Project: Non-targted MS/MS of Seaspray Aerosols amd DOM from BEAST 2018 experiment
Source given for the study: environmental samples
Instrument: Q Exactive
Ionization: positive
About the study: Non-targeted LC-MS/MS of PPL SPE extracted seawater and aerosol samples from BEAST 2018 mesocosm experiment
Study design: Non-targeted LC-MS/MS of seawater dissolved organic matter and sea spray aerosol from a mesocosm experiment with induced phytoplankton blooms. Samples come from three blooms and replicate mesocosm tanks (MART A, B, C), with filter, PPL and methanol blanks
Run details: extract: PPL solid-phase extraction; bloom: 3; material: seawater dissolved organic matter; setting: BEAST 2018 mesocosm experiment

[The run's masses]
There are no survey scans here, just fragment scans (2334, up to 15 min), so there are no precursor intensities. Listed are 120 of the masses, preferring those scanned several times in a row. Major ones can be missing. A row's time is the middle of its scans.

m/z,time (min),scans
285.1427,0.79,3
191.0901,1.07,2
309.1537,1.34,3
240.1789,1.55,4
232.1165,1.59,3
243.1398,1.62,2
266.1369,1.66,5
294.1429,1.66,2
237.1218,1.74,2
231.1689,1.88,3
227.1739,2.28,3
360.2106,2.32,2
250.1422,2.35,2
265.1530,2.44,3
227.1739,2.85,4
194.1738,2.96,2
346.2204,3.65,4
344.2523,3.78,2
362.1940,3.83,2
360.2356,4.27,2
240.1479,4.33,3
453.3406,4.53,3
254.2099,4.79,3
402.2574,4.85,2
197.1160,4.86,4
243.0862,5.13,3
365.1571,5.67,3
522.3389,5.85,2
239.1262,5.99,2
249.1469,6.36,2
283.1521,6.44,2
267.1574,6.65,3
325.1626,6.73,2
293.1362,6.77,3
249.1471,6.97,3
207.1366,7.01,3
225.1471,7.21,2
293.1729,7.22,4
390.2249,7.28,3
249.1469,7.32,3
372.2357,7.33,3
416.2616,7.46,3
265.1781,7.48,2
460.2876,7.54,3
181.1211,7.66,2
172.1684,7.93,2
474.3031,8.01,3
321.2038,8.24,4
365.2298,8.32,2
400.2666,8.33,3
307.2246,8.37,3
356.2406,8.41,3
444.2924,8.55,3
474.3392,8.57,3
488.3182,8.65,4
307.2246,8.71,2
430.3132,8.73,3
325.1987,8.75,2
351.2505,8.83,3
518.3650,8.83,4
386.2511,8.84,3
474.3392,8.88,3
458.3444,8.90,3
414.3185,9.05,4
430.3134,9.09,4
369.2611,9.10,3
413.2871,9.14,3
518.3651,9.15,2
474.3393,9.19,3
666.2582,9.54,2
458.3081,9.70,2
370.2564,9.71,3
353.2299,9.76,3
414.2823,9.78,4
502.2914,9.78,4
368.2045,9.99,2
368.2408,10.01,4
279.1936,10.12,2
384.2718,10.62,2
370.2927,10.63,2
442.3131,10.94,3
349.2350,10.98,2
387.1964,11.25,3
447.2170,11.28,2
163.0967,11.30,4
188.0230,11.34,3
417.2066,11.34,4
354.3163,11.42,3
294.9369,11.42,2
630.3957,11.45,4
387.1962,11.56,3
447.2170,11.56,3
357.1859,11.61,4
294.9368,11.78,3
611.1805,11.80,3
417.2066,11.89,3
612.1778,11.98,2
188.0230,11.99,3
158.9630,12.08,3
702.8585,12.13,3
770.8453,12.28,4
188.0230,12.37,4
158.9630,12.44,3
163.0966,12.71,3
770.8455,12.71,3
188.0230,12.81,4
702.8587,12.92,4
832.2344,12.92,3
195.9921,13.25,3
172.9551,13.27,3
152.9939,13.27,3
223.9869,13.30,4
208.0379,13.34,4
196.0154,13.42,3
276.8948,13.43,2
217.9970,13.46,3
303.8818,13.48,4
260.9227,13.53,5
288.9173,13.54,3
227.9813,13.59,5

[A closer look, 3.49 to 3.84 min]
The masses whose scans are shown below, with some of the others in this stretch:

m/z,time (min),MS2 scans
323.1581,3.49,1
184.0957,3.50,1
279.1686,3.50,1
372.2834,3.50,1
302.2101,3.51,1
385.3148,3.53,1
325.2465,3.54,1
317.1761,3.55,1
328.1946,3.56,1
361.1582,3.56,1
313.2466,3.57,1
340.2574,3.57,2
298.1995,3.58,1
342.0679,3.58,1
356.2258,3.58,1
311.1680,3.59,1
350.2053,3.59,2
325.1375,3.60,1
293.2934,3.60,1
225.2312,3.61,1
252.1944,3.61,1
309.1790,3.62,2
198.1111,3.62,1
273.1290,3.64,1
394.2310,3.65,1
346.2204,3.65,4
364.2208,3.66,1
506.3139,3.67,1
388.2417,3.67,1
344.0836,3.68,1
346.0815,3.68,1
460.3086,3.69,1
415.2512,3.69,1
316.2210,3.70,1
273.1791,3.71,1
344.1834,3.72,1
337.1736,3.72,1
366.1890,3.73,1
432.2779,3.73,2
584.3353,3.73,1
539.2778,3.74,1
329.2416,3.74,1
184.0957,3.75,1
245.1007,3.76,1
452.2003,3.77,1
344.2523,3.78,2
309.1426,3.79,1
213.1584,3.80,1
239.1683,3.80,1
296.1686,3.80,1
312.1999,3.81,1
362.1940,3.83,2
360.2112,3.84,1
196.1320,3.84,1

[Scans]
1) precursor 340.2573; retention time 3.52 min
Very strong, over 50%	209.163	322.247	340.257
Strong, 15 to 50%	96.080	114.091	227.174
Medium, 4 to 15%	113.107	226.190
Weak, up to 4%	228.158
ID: Ion formula C18H34N3O3+; adduct and structure open. Estimated probability 0.99. Class: Lactams.
Peak assignments: 340.257: C18H34N3O3+ (precursor); 322.247: C18H32N3O2+; 227.174: C12H23N2O2+; 226.190: C12H24N3O+; 209.163: C12H21N2O+; 114.091: C6H12NO+; 113.107: C6H13N2+; 96.080: C6H10N+

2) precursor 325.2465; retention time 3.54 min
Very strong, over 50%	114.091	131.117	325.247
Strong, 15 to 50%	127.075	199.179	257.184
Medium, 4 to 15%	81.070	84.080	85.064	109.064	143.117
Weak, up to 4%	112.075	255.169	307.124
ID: Ion C18H33N2O3+, likely [M+H]+ of C18H32N2O3; structure open. Estimated probability 0.85.
Peak assignments: 325.247: C18H33N2O3+ (precursor); 257.184: C13H25N2O3+; 199.179: C11H23N2O+; 143.117: C7H15N2O+; 131.117: C6H15N2O+; 127.075: C7H11O2+; 114.091: C6H12NO+; 109.064: C7H9O+; 85.064: C5H9O+; 84.080: C5H10N+; 81.070: C6H9+

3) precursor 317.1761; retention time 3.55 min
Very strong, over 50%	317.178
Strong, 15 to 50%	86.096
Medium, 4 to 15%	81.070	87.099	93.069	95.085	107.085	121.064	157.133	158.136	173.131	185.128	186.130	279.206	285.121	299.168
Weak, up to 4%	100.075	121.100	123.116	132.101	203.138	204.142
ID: By mass alone: 173.131 C13H17+, 123.116 C9H15+, 121.100 C9H13+, 107.085 C8H11+, 100.075 C5H10NO+, 95.085 C7H11+, 93.069 C7H9+, 86.096 C5H12N+, 81.070 C6H9+.

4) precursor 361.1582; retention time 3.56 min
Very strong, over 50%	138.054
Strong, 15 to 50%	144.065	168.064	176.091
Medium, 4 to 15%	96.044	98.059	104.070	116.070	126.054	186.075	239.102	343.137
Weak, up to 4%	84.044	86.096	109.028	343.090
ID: Best ion formula, uncertain: C15H25N2O8+. Estimated probability 0.62.
Possible structures (probability): COC(=O)C(C)NC(=O)C(C)OC1C(O)C2COC(O2)C1NC(C)=O as [M+H]+ (in silico) (0.09); COC(=O)C(C)NC(=O)C(C)OC1C(O)C(CO)OC(O)C1NC(C)=O as [M+H-H2O]+ (in silico) (0.04); not listed (0.87)
Peak assignments: 239.102: C11H15N2O4+; 186.075: C8H12NO4+; 176.091: C7H14NO4+; 168.064: C8H10NO3+; 144.065: C6H10NO3+; 138.054: C7H8NO2+; 126.054: C6H8NO2+; 116.070: C5H10NO2+; 104.070: C4H10NO2+; 98.059: C5H8NO+; 96.044: C5H6NO+

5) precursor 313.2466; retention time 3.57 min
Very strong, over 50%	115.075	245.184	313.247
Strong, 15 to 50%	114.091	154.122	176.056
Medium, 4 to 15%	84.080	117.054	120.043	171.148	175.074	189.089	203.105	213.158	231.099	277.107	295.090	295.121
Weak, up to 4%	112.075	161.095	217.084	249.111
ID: Ion formula C17H33N2O3+; adduct and structure open. Estimated probability 0.99.
Peak assignments: 313.247: C17H33N2O3+ (precursor); 245.184: C12H25N2O3+; 213.158: C11H21N2O2+; 171.148: C9H19N2O+; 154.122: C9H16NO+; 120.043: C7H6NO+; 117.054: C5H9O3+; 115.075: C6H11O2+; 114.091: C6H12NO+; 84.080: C5H10N+

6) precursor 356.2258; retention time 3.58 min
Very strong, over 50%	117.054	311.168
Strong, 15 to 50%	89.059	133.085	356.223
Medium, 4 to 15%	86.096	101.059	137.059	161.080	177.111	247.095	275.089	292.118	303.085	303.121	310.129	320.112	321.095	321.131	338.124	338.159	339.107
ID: Ion C15H34NO8+, likely [M+NH4]+ of C15H30O8; structure open. Estimated probability 0.94.
Peak assignments: 356.223: C15H34NO8+ (precursor); 311.168: C13H27O8+; 177.111: C8H17O4+; 161.080: C7H13O4+; 137.059: C8H9O2+; 133.085: C6H13O3+; 117.054: C5H9O3+; 101.059: C5H9O2+; 89.059: C4H9O2+

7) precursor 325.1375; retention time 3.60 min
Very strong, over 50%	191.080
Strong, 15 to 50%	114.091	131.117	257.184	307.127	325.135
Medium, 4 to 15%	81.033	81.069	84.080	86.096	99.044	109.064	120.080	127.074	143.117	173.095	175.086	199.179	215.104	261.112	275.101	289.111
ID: Ion C15H21N2O6+, likely [M+H]+ of C15H20N2O6; structure open. Estimated probability 0.88.
Possible structures for C15H20N2O6 [M+H]+ (probability): Quinoxalinedione + 2Methyl +, Cc1cc2[nH]c(=O)c(=O)n(CC(O)C(O)C(O)CO)c2cc1C (0.11); not listed (0.89)
Peak assignments: 325.135: C15H21N2O6+ (precursor); 307.127: C15H19N2O5+; 275.101: C14H15N2O4+; 215.104: C14H15O2+; 191.080: C10H11N2O2+; 175.086: C10H11N2O+; 173.095: C12H13O+; 143.117: C7H15N2O+; 131.117: C6H15N2O+; 127.074: C7H11O2+; 120.080: C8H10N+; 114.091: C6H12NO+; 109.064: C7H9O+; 99.044: C5H7O2+; 86.096: C5H12N+; 84.080: C5H10N+; 81.069: C6H9+; 81.033: C5H5O+

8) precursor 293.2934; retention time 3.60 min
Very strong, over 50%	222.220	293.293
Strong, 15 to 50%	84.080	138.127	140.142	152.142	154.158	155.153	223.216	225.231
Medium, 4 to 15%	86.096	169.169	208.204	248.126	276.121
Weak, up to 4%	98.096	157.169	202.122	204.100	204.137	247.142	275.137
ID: Ion formula C19H37N2+; adduct and structure open. Estimated probability 1.00.
Peak assignments: 293.293: C19H37N2+ (precursor); 225.231: C14H29N2+; 223.216: C14H27N2+; 222.220: C15H28N+; 208.204: C14H26N+; 169.169: C10H21N2+; 155.153: C9H19N2+; 154.158: C10H20N+; 152.142: C10H18N+; 140.142: C9H18N+; 138.127: C9H16N+; 86.096: C5H12N+; 84.080: C5H10N+

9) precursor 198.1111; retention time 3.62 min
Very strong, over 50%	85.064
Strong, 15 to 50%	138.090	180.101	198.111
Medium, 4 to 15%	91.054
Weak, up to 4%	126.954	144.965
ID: Ion formula C10H16NO3+; adduct and structure open. Estimated probability 1.00.
Peak assignments: 198.111: C10H16NO3+ (precursor); 180.101: C10H14NO2+; 138.090: C8H12NO+; 91.054: C7H7+; 85.064: C5H9O+

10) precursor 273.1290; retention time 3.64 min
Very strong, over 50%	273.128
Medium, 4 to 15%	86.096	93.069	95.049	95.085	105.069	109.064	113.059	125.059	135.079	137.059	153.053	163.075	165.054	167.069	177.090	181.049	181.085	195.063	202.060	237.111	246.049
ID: By mass alone: 135.079 C9H11O+, 109.064 C7H9O+, 105.069 C8H9+, 95.085 C7H11+, 95.049 C6H7O+, 93.069 C7H9+.

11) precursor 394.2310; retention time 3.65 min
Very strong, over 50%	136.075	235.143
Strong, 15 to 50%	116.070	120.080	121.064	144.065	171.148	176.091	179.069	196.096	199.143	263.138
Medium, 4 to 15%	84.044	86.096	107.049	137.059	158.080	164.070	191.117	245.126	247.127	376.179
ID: Ion C20H32N3O5+, likely [M+H]+ of C20H31N3O5; structure open. Estimated probability 0.98.
Peak assignments: 263.138: C14H19N2O3+; 247.127: C10H19N2O5+; 245.126: C14H17N2O2+; 235.143: C13H19N2O2+; 199.143: C10H19N2O2+; 196.096: C10H14NO3+; 191.117: C11H15N2O+; 179.069: C10H11O3+; 176.091: C7H14NO4+; 171.148: C9H19N2O+; 164.070: C9H10NO2+; 158.080: C7H12NO3+; 144.065: C6H10NO3+; 137.059: C8H9O2+; 136.075: C8H10NO+; 121.064: C8H9O+; 120.080: C8H10N+; 116.070: C5H10NO2+; 107.049: C7H7O+; 86.096: C5H12N+; 84.044: C4H6NO+

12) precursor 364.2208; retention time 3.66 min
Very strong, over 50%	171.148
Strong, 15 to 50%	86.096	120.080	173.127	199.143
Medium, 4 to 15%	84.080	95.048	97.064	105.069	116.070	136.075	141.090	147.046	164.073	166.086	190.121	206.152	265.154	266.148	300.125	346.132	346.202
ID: Tentatively Val-Val-Phe, CC(C)C(N)C(=O)NC(C(=O)NC(Cc1ccccc1)C(=O)O)C(C)C or a related isomer (C19H29N3O4, [M+H]+). Estimated probability 0.67. Class: Polypeptides. This scan alone may not settle the call.
Peak assignments: 266.148: C13H20N3O3+; 206.152: C13H20NO+; 199.143: C10H19N2O2+; 190.121: C12H16NO+; 173.127: C8H17N2O2+; 171.148: C9H19N2O+; 166.086: C9H12NO2+; 141.090: C8H13O2+; 136.075: C8H10NO+; 120.080: C8H10N+; 116.070: C5H10NO2+; 105.069: C8H9+; 97.064: C6H9O+; 95.048: C6H7O+; 86.096: C5H12N+; 84.080: C5H10N+

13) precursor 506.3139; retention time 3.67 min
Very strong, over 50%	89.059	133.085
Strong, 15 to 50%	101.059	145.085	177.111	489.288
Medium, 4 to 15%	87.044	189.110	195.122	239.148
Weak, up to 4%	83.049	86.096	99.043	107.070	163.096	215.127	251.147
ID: Level 3: related to the [M+NH4]+ ion of dodecaethylene glycol, OCCOCCOCCOCCOCCOCCOCCOCCOCCOCCOCCOCCO, with -C3H6O (-58.0419 Da). That gives C21H44O12 ([M+NH4]+). Treat the relationship as a lead only.
Peak assignments: 489.288: C21H45O12+; 251.147: C11H23O6+; 177.111: C8H17O4+; 163.096: C7H15O4+; 133.085: C6H13O3+; 89.059: C4H9O2+; 87.044: C4H7O2+

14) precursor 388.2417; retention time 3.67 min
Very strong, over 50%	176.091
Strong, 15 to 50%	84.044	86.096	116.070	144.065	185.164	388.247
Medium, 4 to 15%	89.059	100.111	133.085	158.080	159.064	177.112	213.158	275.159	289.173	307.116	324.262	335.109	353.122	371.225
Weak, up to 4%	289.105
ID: Ion C18H34N3O6+, likely [M+H]+ of C18H33N3O6; structure open. Estimated probability 0.97. Class: Polypeptides.
Peak assignments: 289.173: C13H25N2O5+; 275.159: C12H23N2O5+; 213.158: C11H21N2O2+; 185.164: C10H21N2O+; 176.091: C7H14NO4+; 159.064: C7H11O4+; 158.080: C7H12NO3+; 144.065: C6H10NO3+; 133.085: C6H13O3+; 116.070: C5H10NO2+; 100.111: C6H14N+; 89.059: C4H9O2+; 86.096: C5H12N+; 84.044: C4H6NO+

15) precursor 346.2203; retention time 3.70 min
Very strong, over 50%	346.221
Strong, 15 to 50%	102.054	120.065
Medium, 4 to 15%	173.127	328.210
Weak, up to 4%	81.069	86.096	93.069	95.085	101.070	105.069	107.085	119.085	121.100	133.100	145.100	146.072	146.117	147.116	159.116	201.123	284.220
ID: Ion C17H32NO6+, likely [M+H]+ of C17H31NO6; structure open. Estimated probability 0.74.
Peak assignments: 346.221: C17H32NO6+ (precursor); 328.210: C17H30NO5+; 284.220: C16H30NO3+; 159.116: C12H15+; 147.116: C11H15+; 146.117: C7H16NO2+; 145.100: C11H13+; 133.100: C10H13+; 120.065: C4H10NO3+; 119.085: C9H11+; 107.085: C8H11+; 105.069: C8H9+; 102.054: C4H8NO2+; 95.085: C7H11+; 93.069: C7H9+; 86.096: C5H12N+; 81.069: C6H9+

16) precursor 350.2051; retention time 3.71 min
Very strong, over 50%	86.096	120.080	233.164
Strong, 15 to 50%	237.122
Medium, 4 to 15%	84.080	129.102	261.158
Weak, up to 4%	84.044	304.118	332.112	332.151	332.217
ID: Tentatively Phe-Ile-Ala, CCC(C)C(NC(=O)C(N)Cc1ccccc1)C(=O)NC(C)C(=O)O or a related isomer (C18H27N3O4, [M+H]+). Estimated probability 0.51. Class: Polypeptides.
Possible structures for C18H27N3O4 [M+H]+ (probability): Phe-Ile-Ala, CCC(C)C(NC(=O)C(N)Cc1ccccc1)C(=O)NC(C)C(=O)O (0.06); Leu-Phe-Ala, CC(C)CC(N)C(=O)NC(Cc1ccccc1)C(=O)NC(C)C(=O)O (0.06); Ile-Phe-Ala, CCC(C)C(N)C(=O)NC(Cc1ccccc1)C(=O)NC(C)C(=O)O (0.04); Phe-Ala-Ile, CCC(C)C(NC(=O)C(C)NC(=O)C(N)Cc1ccccc1)C(=O)O (0.03); not listed (0.81)
Peak assignments: 261.158: C15H21N2O2+; 237.122: C12H17N2O3+; 233.164: C14H21N2O+; 129.102: C6H13N2O+; 120.080: C8H10N+; 86.096: C5H12N+; 84.080: C5H10N+

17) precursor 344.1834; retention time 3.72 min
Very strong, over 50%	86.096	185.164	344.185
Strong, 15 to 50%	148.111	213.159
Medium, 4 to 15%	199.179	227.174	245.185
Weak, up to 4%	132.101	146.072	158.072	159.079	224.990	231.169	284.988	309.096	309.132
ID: Best ion formula, uncertain: C20H26NO4+. Estimated probability 0.60.
Peak assignments: 344.185: C20H26NO4+ (precursor); 148.111: C10H14N+; 86.096: C5H12N+

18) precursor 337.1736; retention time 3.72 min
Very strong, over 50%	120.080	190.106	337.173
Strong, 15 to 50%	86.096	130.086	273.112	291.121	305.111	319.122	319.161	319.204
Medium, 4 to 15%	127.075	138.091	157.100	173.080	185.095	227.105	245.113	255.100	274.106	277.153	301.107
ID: Ion C17H25N2O5+, likely [M+H]+ of C17H24N2O5; structure open. Estimated probability 0.95.
Possible structures for C17H24N2O5 [M+H]+ (probability): COC(=O)CCCC(NC(=O)C(N)Cc1ccccc1)C(=O)OC (0.10); not listed (0.90)
Peak assignments: 337.173: C17H25N2O5+ (precursor); 291.121: C16H19O5+; 277.153: C15H21N2O3+; 274.106: C15H16NO4+; 255.100: C16H15O3+; 227.105: C15H15O2+; 190.106: C8H16NO4+; 185.095: C13H13O+; 173.080: C8H13O4+; 157.100: C12H13+; 138.091: C8H12NO+; 130.086: C6H12NO2+; 127.075: C7H11O2+; 120.080: C8H10N+; 86.096: C5H12N+

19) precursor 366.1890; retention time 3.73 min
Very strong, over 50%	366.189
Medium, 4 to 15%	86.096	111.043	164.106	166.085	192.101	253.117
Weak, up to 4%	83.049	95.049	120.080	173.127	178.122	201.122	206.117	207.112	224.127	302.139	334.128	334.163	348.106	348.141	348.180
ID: Best ion formula, uncertain: C19H28NO6+. Estimated probability 0.65.
Peak assignments: 366.189: C19H28NO6+ (precursor); 334.163: C18H24NO5+; 224.127: C12H18NO3+; 206.117: C12H16NO2+; 192.101: C11H14NO2+; 178.122: C11H16NO+; 166.085: C9H12NO2+; 164.106: C10H14NO+; 120.080: C8H10N+; 111.043: C6H7O2+; 95.049: C6H7O+; 86.096: C5H12N+; 83.049: C5H7O+

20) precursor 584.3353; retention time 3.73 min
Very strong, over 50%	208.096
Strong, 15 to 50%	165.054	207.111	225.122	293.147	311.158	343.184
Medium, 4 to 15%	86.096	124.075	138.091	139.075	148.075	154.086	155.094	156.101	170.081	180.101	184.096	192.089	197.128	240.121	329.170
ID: By mass alone: 156.101 C8H14NO2+, 86.096 C5H12N+.

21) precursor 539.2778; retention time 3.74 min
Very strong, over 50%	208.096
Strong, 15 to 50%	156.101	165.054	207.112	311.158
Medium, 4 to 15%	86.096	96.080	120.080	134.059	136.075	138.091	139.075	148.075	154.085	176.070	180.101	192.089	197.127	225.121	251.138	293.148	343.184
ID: By mass alone: 156.101 C8H14NO2+, 154.085 C8H12NO2+, 139.075 C8H11O2+, 138.091 C8H12NO+, 136.075 C8H10NO+, 120.080 C8H10N+, 96.080 C6H10N+, 86.096 C5H12N+.

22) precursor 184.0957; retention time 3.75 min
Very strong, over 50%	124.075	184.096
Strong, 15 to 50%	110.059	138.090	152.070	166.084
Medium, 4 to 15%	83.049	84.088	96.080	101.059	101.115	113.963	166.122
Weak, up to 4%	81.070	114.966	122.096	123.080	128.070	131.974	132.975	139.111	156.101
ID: Ion formula C9H14NO3+; adduct and structure open. Estimated probability 1.00.
Peak assignments: 184.096: C9H14NO3+ (precursor); 166.084: C9H12NO2+; 152.070: C8H10NO2+; 138.090: C8H12NO+; 124.075: C7H10NO+; 110.059: C6H8NO+; 101.059: C5H9O2+; 96.080: C6H10N+; 83.049: C5H7O+

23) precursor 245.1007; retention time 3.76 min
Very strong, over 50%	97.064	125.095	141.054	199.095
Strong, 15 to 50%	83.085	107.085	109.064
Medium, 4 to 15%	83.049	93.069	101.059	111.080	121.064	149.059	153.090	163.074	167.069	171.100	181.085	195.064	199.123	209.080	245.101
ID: Ion C11H17O6+, likely [M+H]+ of C11H16O6; structure open. Estimated probability 0.92.
Peak assignments: 245.101: C11H17O6+ (precursor); 209.080: C11H13O4+; 199.095: C10H15O4+; 195.064: C10H11O4+; 181.085: C10H13O3+; 171.100: C9H15O3+; 167.069: C9H11O3+; 163.074: C10H11O2+; 153.090: C9H13O2+; 149.059: C9H9O2+; 141.054: C7H9O3+; 125.095: C8H13O+; 121.064: C8H9O+; 111.080: C7H11O+; 109.064: C7H9O+; 107.085: C8H11+; 101.059: C5H9O2+; 97.064: C6H9O+; 93.069: C7H9+; 83.085: C6H11+; 83.049: C5H7O+

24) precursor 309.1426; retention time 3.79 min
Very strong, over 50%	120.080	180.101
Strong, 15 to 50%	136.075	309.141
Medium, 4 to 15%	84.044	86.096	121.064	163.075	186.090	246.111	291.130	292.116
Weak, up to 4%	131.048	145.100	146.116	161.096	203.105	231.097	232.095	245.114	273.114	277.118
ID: Ion C15H21N2O5+, likely [M+H]+ of C15H20N2O5; structure open. Estimated probability 0.95.
Possible structures for C15H20N2O5 [M+H]+ (probability): COC(=O)C(Cc1ccccc1)NC(=O)CCC(N)C(=O)O (in silico) (0.23); not listed (0.77)
Peak assignments: 309.141: C15H21N2O5+ (precursor); 292.116: C15H18NO5+; 246.111: C14H16NO3+; 186.090: C12H12NO+; 180.101: C10H14NO2+; 163.075: C10H11O2+; 136.075: C8H10NO+; 121.064: C8H9O+; 120.080: C8H10N+; 86.096: C5H12N+; 84.044: C4H6NO+

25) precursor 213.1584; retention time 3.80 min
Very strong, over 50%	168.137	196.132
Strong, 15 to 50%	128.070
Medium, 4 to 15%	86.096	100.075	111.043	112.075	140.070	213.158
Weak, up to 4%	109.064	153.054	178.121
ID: Ion formula C11H21N2O2+; adduct and structure open. Estimated probability 1.00.
Peak assignments: 213.158: C11H21N2O2+ (precursor); 196.132: C11H18NO2+; 168.137: C10H18NO+; 140.070: C7H10NO2+; 128.070: C6H10NO2+; 112.075: C6H10NO+; 111.043: C6H7O2+; 100.075: C5H10NO+; 86.096: C5H12N+

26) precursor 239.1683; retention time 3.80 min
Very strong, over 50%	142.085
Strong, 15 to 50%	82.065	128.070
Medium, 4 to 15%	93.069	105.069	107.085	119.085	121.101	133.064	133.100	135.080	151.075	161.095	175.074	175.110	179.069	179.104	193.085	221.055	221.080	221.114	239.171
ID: No annotation.

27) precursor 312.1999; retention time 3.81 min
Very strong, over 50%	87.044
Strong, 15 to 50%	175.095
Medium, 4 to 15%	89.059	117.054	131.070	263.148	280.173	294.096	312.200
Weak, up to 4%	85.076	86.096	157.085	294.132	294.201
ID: Ion C13H30NO7+, likely [M+NH4]+ of C13H26O7; structure open. Estimated probability 0.96.
Possible structures for C13H26O7 [M+NH4]+ (probability): COCCOCCOCCOCCOCCOC(C)=O (0.18); 2-methoxy-1,4,7,10,13,16-hexaoxacyclooctadecane, COC1COCCOCCOCCOCCOCCO1 (0.07); COCCOCCOCCOCCOCCOCC=O (0.03); not listed (0.72)
Peak assignments: 312.200: C13H30NO7+ (precursor); 280.173: C12H26NO6+; 263.148: C12H23O6+; 131.070: C6H11O3+; 117.054: C5H9O3+; 89.059: C4H9O2+; 87.044: C4H7O2+

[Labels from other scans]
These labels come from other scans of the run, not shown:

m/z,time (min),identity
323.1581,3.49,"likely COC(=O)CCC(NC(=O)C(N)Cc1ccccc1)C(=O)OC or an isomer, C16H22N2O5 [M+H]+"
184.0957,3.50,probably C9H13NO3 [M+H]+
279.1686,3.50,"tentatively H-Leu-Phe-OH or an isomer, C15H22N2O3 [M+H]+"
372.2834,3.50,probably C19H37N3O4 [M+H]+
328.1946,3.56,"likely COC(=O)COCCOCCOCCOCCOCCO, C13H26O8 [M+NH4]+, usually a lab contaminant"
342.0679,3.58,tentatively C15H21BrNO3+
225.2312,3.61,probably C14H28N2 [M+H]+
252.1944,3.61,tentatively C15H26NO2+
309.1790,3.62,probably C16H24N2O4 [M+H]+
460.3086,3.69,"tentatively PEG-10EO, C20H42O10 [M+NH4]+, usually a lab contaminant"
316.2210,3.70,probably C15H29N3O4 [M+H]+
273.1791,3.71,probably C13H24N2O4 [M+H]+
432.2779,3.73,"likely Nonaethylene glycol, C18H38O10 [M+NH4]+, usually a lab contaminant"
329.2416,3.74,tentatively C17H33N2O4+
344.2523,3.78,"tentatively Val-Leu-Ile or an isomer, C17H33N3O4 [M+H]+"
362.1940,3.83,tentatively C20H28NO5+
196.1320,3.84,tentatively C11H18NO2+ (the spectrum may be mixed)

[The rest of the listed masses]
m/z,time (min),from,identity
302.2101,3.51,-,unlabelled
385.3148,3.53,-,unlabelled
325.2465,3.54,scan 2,probably C18H32N2O3 [M+H]+
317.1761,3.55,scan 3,unlabelled
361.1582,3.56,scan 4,tentatively C15H25N2O8+
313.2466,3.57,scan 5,C17H33N2O3+
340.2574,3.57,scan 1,C18H34N3O3+
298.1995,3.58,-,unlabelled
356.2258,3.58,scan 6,probably C15H30O8 [M+NH4]+
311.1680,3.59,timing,"probably [M+H]+ of the molecule that gives 328.1946 (likely COC(=O)COCCOCCOCCOCCOCCO), usually a lab contaminant"
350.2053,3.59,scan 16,"tentatively Phe-Ile-Ala or an isomer, C18H27N3O4 [M+H]+"
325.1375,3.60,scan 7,probably C15H20N2O6 [M+H]+
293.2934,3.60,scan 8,C19H37N2+
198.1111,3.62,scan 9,C10H16NO3+
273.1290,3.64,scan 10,unlabelled
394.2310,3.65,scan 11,probably C20H31N3O5 [M+H]+
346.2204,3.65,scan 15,probably C17H31NO6 [M+H]+
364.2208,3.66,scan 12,"tentatively Val-Val-Phe or an isomer, C19H29N3O4 [M+H]+"
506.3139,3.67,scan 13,"probably C21H44O12 [M+NH4]+, in a PEG-type series, so probably a contaminant"
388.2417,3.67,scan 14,probably C18H33N3O6 [M+H]+
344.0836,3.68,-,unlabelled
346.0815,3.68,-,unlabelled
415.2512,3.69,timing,"probably [M+H]+ of the molecule that gives 432.2779 (likely Nonaethylene glycol), usually a lab contaminant"
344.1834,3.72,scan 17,tentatively C20H26NO4+
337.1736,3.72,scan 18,probably C17H24N2O5 [M+H]+
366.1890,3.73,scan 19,tentatively C19H28NO6+
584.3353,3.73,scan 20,unlabelled
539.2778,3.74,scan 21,unlabelled
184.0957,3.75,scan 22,C9H14NO3+
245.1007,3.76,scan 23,probably C11H16O6 [M+H]+
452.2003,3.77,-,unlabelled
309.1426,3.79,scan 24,probably C15H20N2O5 [M+H]+
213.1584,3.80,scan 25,C11H21N2O2+
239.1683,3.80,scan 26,unlabelled
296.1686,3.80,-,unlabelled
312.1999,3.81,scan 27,probably C13H26O7 [M+NH4]+
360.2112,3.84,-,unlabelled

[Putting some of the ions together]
- At 3.56 min, 2 masses probably come from one molecule, likely COC(=O)COCCOCCOCCOCCOCCO (C13H26O8), usually a lab contaminant: 328.1946 [M+NH4]+ and 311.1680 [M+H]+.
- At 3.73 min, 2 masses probably come from one molecule, likely Nonaethylene glycol (C18H38O10), usually a lab contaminant: 432.2779 [M+NH4]+ and 415.2512 [M+H]+.